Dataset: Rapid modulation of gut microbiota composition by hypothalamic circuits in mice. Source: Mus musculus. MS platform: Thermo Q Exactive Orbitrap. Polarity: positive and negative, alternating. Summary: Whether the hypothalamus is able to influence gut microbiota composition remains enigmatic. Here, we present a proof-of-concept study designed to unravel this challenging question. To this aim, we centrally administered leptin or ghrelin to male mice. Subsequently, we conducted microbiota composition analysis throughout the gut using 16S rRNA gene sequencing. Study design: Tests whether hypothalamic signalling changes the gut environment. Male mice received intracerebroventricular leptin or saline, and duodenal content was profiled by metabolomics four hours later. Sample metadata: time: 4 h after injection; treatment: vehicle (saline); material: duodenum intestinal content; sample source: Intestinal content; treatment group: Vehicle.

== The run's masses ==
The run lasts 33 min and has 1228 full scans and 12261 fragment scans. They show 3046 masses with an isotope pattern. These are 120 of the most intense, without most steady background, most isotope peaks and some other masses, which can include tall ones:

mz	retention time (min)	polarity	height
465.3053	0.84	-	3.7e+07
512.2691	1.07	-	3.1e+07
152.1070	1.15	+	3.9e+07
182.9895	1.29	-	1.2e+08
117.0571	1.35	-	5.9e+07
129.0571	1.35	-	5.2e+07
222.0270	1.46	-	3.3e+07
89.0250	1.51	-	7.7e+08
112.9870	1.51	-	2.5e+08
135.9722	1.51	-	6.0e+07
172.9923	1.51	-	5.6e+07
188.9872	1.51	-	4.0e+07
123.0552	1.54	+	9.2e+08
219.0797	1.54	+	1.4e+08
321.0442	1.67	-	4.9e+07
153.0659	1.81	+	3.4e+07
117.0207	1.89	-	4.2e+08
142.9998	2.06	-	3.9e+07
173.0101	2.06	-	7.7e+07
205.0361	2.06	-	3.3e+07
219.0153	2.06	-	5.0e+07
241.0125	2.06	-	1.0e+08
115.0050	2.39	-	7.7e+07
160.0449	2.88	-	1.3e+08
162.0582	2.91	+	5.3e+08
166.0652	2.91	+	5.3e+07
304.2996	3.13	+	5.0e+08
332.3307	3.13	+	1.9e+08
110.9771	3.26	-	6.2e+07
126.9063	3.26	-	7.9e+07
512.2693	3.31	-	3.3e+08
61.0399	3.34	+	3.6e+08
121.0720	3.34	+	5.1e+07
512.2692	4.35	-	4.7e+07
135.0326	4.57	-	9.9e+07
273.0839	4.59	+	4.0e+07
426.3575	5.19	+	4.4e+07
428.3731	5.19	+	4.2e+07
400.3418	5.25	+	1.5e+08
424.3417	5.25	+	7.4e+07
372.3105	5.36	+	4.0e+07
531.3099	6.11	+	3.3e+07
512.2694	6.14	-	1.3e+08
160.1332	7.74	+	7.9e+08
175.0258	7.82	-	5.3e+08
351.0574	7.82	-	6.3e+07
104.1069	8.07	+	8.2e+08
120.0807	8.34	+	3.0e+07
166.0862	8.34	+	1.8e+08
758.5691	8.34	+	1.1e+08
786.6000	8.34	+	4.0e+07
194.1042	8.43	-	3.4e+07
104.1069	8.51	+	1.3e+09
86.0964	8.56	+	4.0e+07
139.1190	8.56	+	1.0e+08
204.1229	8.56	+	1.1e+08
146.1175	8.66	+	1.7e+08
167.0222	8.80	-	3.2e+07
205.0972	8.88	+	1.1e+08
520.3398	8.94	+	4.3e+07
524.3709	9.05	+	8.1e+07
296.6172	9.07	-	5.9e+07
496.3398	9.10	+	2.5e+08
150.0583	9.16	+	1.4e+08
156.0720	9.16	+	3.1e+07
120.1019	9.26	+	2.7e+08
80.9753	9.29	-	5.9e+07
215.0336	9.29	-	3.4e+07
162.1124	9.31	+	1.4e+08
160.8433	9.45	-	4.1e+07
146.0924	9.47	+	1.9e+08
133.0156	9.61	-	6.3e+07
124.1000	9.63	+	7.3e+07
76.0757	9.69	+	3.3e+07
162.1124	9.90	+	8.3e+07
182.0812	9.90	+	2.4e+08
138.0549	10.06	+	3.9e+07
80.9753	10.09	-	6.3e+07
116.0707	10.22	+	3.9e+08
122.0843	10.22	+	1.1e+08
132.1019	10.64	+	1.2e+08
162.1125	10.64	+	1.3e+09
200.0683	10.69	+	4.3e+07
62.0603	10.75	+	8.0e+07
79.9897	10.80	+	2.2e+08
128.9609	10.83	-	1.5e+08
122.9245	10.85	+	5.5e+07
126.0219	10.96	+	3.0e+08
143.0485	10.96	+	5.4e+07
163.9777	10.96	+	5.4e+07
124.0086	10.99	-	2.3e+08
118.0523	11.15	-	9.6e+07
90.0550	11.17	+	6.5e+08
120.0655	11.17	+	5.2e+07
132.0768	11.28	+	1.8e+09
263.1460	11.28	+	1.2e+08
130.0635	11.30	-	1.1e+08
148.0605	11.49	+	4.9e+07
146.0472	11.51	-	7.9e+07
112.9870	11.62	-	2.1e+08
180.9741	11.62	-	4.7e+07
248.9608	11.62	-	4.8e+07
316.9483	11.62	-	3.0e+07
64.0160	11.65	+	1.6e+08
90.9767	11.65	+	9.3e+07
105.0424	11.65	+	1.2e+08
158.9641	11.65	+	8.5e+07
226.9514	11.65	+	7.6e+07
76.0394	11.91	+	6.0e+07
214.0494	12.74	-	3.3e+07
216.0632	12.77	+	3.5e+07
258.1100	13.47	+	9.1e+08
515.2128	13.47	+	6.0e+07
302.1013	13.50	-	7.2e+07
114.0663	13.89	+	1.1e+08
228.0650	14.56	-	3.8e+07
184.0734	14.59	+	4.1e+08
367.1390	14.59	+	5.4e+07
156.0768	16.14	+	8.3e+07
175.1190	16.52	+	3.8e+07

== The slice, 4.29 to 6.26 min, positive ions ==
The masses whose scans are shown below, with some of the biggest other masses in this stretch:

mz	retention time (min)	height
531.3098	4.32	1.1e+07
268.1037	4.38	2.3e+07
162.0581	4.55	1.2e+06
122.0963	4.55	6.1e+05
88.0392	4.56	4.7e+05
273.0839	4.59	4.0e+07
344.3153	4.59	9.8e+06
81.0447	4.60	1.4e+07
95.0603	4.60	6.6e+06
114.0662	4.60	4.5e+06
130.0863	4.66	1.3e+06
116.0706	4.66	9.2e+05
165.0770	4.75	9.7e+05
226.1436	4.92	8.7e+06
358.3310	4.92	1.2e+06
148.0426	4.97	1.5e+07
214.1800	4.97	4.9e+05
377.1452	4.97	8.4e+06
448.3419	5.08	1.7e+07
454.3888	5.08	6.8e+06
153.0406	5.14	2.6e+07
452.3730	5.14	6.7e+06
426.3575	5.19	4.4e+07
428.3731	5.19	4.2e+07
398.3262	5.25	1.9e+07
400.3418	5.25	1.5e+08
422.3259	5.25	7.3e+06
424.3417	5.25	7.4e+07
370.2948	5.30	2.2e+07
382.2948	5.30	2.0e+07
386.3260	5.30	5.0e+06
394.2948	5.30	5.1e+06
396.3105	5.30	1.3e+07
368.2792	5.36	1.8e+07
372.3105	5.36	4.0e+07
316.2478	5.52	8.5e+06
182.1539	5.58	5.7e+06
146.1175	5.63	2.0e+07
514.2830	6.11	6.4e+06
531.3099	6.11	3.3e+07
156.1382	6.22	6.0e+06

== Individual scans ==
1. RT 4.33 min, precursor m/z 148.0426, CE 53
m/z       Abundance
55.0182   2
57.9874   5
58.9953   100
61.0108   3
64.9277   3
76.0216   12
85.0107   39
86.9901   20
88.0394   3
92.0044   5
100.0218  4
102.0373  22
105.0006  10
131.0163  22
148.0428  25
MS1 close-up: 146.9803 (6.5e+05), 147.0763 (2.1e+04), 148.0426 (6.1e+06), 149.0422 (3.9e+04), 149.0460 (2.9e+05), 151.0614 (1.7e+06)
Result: Likely 2-methyl-1,3-thiazolidine-4-carboxylic acid, CC1NC(C(=O)O)CS1 (C5H9NO2S, [M+H]+). Confidence 0.71. Class: Carboxylic acids and derivatives.
Peak formulas, by exact mass:
148.0428 C5H10NO2S+ (precursor)
131.0163 C5H7O2S+ (NH3 lost)
105.0006 C3H5O2S+ (C2H5N lost)
102.0373 C4H8NS+ (CH2O2 lost)
100.0218 C4H6NS+ (CH4O2 lost)
86.9901 C3H3OS+ (C2H7NO lost)
85.0107 C4H5S+ (CH5NO2 lost)
76.0216 C2H6NS+ (C3H4O2 lost)
58.9953 C2H3S+ (C3H7NO2 lost)
Candidates for C5H9NO2S [M+H]+, with the chance of each:
2-methyl-1,3-thiazolidine-4-carboxylic acid, CC1NC(C(=O)O)CS1 (0.71)
other (0.29)

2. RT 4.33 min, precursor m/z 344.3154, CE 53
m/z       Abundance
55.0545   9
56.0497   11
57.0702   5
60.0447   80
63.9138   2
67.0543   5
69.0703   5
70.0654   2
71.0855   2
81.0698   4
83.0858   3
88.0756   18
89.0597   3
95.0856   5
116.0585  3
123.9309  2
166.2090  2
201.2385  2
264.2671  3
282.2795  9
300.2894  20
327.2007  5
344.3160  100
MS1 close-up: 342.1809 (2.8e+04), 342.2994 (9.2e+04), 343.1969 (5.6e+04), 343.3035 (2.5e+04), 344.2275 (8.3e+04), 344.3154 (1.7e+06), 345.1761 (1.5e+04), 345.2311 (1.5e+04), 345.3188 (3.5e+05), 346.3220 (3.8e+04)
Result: Ion formula probably C20H42NO3+. Confidence 0.74.
Peak formulas, by exact mass:
344.3160 C20H42NO3+ (precursor)
300.2894 C18H38NO2+ (C2H4O lost)
282.2795 C18H36NO+ (C2H6O2 lost)
95.0856 C7H11+
88.0756 C4H10NO+
81.0698 C6H9+
69.0703 C5H9+
67.0543 C5H7+
60.0447 C2H6NO+
57.0702 C4H9+
56.0497 C3H6N+
55.0545 C4H7+
Candidates for C20H41NO3 [M+H]+, with the chance of each:
4-(hydroxymethyl)-2-methyl-6-tetradecyl-1,3-oxazinan-5-ol, CCCCCCCCCCCCCCC1OC(C)NC(CO)C1O (0.07)
other (0.93)

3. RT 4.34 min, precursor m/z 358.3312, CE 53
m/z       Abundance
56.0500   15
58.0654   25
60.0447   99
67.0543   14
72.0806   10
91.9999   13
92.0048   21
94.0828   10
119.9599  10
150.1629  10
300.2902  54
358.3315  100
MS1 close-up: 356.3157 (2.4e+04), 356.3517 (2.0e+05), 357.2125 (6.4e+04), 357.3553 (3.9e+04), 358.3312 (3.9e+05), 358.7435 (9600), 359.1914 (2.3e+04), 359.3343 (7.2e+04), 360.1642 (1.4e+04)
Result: Ion formula probably C21H44NO3+. Confidence 0.60.
Peak formulas, by exact mass:
358.3315 C21H44NO3+ (precursor)
300.2902 C18H38NO2+ (C3H6O lost)
72.0806 C4H10N+
67.0543 C5H7+
60.0447 C2H6NO+
58.0654 C3H8N+
56.0500 C3H6N+

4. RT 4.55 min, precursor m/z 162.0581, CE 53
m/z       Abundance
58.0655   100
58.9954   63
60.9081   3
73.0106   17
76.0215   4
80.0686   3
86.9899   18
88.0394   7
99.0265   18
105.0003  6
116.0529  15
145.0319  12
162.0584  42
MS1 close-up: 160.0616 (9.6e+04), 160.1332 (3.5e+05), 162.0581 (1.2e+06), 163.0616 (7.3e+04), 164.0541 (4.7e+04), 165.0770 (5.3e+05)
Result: Ion C6H12NO2S+, likely [M+H]+ of C6H11NO2S; structure open. Confidence 1.00. Class: Carboxylic acids and derivatives.
Peak formulas, by exact mass:
162.0584 C6H12NO2S+ (precursor)
145.0319 C6H9O2S+ (NH3 lost)
116.0529 C5H10NS+ (CH2O2 lost)
105.0003 C3H5O2S+ (C3H7N lost)
99.0265 C5H7S+ (CH5NO2 lost)
88.0394 C3H6NO2+ (C3H6S lost)
86.9899 C3H3OS+ (C3H9NO lost)
73.0106 C3H5S+ (C3H7NO2 lost)
58.9954 C2H3S+
58.0655 C3H8N+
Candidates for C6H11NO2S [M+H]+, with the chance of each:
CC1(C)NC(C(=O)O)CS1 (0.29)
2-ethyl-1,3-thiazolidine-4-carboxylic acid, CCC1NC(C(=O)O)CS1 (0.24)
6-methylthiomorpholine-3-carboxylic acid, CC1CNC(C(=O)O)CS1 (0.04)
other (0.43)

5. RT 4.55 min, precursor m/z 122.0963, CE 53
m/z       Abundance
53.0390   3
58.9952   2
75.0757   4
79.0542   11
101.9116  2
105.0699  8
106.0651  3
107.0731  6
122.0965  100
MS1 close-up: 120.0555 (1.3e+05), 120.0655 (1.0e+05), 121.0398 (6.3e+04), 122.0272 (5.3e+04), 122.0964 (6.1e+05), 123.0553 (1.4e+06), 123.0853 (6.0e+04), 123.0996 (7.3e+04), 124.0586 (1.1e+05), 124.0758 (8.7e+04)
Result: Ion C8H12N+, likely [M+H]+ of C8H11N; structure open. Confidence 0.98.
Peak formulas, by exact mass:
122.0965 C8H12N+ (precursor)
107.0731 C7H9N+•
106.0651 C7H8N+ (CH4 lost)
105.0699 C8H9+ (NH3 lost)
79.0542 C6H7+ (C2H5N lost)
53.0390 C4H5+ (C4H7N lost)
Candidates for C8H11N [M+H]+, with the chance of each:
2,4,6-Trimethylpyridine, Cc1cc(C)nc(C)c1 (0.35)
3,5-Xylidine, Cc1cc(C)cc(N)c1 (0.04)
2,3,6-trimethylpyridine, Cc1ccc(C)c(C)n1 (0.03)
other (0.58)

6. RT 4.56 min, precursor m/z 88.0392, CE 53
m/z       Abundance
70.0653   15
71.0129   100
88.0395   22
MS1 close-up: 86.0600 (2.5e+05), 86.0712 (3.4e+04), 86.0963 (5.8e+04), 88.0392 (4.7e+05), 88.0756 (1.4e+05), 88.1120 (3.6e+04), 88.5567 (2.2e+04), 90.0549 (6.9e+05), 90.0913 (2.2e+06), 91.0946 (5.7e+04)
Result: Composition C3H6NO2+; not identified further. Confidence 1.00.
Peak formulas, by exact mass:
88.0395 C3H6NO2+ (precursor)
71.0129 C3H3O2+ (NH3 lost)

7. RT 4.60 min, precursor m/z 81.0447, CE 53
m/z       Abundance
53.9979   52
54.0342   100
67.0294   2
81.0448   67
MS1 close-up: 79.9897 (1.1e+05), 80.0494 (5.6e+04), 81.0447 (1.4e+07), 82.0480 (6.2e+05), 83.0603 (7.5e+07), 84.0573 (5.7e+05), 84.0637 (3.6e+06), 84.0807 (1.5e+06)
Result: Ion C4H5N2+, likely [M+H]+ of C4H4N2; structure open. Confidence 0.90.
Peak formulas, by exact mass:
81.0448 C4H5N2+ (precursor)
54.0342 C3H4N+ (HCN lost)

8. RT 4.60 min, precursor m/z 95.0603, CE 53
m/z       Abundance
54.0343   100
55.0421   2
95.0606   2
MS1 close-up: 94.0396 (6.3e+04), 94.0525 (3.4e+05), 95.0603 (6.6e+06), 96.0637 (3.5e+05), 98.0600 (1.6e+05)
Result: Composition C5H7N2+; not identified further. Confidence 1.00.
Peak formulas, by exact mass:
95.0606 C5H7N2+ (precursor)
54.0343 C3H4N+ (C2H3N lost)

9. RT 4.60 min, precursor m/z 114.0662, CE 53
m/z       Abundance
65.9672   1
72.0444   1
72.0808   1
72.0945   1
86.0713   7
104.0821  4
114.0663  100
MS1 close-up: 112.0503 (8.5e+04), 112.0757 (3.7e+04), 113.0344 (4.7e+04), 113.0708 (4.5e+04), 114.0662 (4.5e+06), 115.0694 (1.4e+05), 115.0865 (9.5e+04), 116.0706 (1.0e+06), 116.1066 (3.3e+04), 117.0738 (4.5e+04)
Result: Composition C4H8N3O+; not identified further. Confidence 1.00.
Peak formulas, by exact mass:
114.0663 C4H8N3O+ (precursor)
86.0713 C3H8N3+ (CO lost)
72.0444 C3H6NO+ (CH2N2 lost)
Candidates, with the chance of each:
Creatinine, Cn1cc(O)nc1N as [M+H]+ (0.14)
Creatine, CN(CC(=O)O)C(=N)N as [M+H-H2O]+ (0.12)
other (0.74)

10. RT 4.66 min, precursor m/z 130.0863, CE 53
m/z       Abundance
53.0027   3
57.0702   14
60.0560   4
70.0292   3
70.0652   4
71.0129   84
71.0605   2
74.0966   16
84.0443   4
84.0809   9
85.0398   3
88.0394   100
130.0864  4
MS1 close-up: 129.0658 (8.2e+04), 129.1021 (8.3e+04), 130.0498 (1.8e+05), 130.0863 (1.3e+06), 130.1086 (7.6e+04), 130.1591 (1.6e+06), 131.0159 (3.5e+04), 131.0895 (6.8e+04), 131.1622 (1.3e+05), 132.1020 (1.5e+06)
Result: Ion C6H12NO2+, likely [M+H]+ of C6H11NO2; structure open. Confidence 0.95.
Peak formulas, by exact mass:
130.0864 C6H12NO2+ (precursor)
88.0394 C3H6NO2+ (C3H6 lost)
84.0809 C5H10N+ (CH2O2 lost)
74.0966 C4H12N+ (C2O2 lost)
71.0129 C3H3O2+ (C3H9N lost)
70.0652 C4H8N+ (C2H4O2 lost)
57.0702 C4H9+ (C2H3NO2 lost)
Candidates for C6H11NO2 [M+H]+, with the chance of each:
CC(C)NC(=O)C=CO (in silico) (0.09)
3-propoxyprop-2-enamide, CCCOC=CC(N)=O (0.03)
3-hydroxy-N-propylprop-2-enamide, CCCNC(=O)C=CO (0.03)
other (0.85)

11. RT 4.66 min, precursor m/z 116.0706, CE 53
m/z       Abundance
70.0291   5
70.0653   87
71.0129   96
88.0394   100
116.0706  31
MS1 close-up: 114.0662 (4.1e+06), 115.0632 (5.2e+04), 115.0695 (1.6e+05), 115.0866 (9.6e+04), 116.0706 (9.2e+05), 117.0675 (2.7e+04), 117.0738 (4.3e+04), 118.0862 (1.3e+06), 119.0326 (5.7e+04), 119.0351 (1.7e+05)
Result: Ion C5H10NO2+, likely [M+H]+ of C5H9NO2; structure open. Confidence 0.97.
Peak formulas, by exact mass:
116.0706 C5H10NO2+ (precursor)
88.0394 C3H6NO2+ (C2H4 lost)
71.0129 C3H3O2+ (C2H7N lost)
70.0653 C4H8N+ (CH2O2 lost)
70.0291 C3H4NO+ (C2H6O lost)

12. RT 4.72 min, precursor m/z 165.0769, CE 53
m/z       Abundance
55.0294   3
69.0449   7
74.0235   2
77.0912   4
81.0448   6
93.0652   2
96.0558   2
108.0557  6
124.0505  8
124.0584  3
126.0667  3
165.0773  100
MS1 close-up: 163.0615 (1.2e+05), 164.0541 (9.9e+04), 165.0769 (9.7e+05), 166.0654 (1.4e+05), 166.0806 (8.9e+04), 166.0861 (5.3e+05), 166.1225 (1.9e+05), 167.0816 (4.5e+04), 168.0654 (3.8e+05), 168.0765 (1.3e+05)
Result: Composition C7H9N4O+; not identified further. Confidence 1.00. Class: Imidazopyrimidines.
Peak formulas, by exact mass:
165.0773 C7H9N4O+ (precursor)
126.0667 C5H8N3O+ (C2HN lost)
124.0505 C5H6N3O+ (C2H3N lost)
108.0557 C5H6N3+ (C2H3NO lost)
96.0558 C4H6N3+ (C3H3NO lost)
81.0448 C4H5N2+ (C3H4N2O lost)
69.0449 C3H5N2+ (C4H4N2O lost)
55.0294 C2H3N2+

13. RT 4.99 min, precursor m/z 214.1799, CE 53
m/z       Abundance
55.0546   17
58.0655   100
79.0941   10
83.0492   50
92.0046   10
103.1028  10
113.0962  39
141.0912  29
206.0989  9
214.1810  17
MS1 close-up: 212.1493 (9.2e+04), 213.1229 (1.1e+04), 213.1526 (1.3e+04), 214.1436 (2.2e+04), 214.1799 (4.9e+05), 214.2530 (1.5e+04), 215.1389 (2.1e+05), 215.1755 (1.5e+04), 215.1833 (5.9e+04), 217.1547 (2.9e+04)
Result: Ion C12H24NO2+, likely [M+H]+ of C12H23NO2; structure open. Confidence 0.91.
Peak formulas, by exact mass:
214.1810 C12H24NO2+ (precursor)
141.0912 C8H13O2+ (C4H11N lost)
113.0962 C7H13O+
83.0492 C5H7O+
58.0655 C3H8N+
55.0546 C4H7+

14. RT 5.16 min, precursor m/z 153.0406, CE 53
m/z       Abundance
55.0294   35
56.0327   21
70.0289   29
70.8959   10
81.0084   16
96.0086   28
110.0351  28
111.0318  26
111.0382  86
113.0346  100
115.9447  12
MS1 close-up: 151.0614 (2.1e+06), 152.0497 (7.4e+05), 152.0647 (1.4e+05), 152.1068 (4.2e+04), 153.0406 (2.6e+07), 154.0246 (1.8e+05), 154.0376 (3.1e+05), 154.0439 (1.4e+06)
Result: Composition C5H5N4O2+; not identified further. Confidence 0.98.
Peak formulas, by exact mass:
113.0346 C4H5N2O2+ (CN2 lost)
110.0351 C4H4N3O+ (HNCO lost)
96.0086 C4H2NO2+ (CH3N3 lost)
81.0084 C3HN2O+ (C2H4N2O lost)
70.0289 C3H4NO+ (C2HN3O lost)
55.0294 C2H3N2+ (C3H2N2O2 lost)

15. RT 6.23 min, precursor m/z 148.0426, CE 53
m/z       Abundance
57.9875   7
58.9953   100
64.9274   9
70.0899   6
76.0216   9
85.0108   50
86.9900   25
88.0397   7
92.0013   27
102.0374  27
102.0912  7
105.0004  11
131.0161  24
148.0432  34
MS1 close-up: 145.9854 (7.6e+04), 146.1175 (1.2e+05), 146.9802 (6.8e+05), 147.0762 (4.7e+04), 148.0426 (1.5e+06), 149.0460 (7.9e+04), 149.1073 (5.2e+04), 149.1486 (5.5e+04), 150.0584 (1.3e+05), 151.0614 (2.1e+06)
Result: Composition C5H10NO2S+; not identified further. Confidence 1.00. Class: Carboxylic acids and derivatives.
Peak formulas, by exact mass:
148.0432 C5H10NO2S+ (precursor)
131.0161 C5H7O2S+ (NH3 lost)
105.0004 C3H5O2S+ (C2H5N lost)
102.0374 C4H8NS+ (CH2O2 lost)
88.0397 C3H6NO2+ (C2H4S lost)
86.9900 C3H3OS+ (C2H7NO lost)
85.0108 C4H5S+ (CH5NO2 lost)
76.0216 C2H6NS+ (C3H4O2 lost)
58.9953 C2H3S+ (C3H7NO2 lost)

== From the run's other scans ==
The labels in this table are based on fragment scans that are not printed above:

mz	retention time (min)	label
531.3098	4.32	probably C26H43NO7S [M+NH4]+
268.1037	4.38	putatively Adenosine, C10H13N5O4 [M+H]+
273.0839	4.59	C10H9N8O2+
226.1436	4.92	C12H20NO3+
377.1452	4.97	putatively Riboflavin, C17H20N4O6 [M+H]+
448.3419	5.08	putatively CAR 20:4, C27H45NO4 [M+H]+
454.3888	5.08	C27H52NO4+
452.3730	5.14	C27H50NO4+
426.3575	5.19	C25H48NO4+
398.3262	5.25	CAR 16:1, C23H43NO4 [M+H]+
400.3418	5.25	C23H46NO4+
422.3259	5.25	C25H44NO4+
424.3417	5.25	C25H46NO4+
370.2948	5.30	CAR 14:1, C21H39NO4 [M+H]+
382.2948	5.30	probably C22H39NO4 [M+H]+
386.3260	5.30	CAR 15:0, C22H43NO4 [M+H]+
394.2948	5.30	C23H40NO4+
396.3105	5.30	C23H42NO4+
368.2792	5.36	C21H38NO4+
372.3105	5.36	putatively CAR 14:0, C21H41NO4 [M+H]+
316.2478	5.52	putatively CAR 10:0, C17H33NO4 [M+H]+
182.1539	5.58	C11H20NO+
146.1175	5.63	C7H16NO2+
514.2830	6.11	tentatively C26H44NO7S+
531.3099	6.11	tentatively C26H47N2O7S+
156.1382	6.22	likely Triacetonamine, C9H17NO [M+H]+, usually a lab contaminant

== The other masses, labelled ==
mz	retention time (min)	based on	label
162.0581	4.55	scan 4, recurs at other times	probably C6H11NO2S [M+H]+ (perhaps background, or a peak's tail)
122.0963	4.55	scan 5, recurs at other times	probably C8H11N [M+H]+ (perhaps background, or a peak's tail)
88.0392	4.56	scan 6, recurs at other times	C3H6NO2+ (perhaps background, or a peak's tail)
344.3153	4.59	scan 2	tentatively C20H42NO3+
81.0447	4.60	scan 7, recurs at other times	probably C4H4N2 [M+H]+ (perhaps background, or a peak's tail)
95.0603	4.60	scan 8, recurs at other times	C5H7N2+ (perhaps background, or a peak's tail)
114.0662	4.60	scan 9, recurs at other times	C4H8N3O+ (perhaps background, or a peak's tail)
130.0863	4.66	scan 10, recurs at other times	probably C6H11NO2 [M+H]+ (perhaps background, or a peak's tail)
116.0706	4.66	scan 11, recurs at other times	probably C5H9NO2 [M+H]+ (perhaps background, or a peak's tail)
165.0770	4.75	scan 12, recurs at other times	C7H9N4O+ (perhaps background, or a peak's tail)
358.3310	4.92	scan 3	tentatively C21H44NO3+
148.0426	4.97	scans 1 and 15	likely 2-methyl-1,3-thiazolidine-4-carboxylic acid, C5H9NO2S [M+H]+
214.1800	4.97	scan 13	probably C12H23NO2 [M+H]+
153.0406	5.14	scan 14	C5H5N4O2+
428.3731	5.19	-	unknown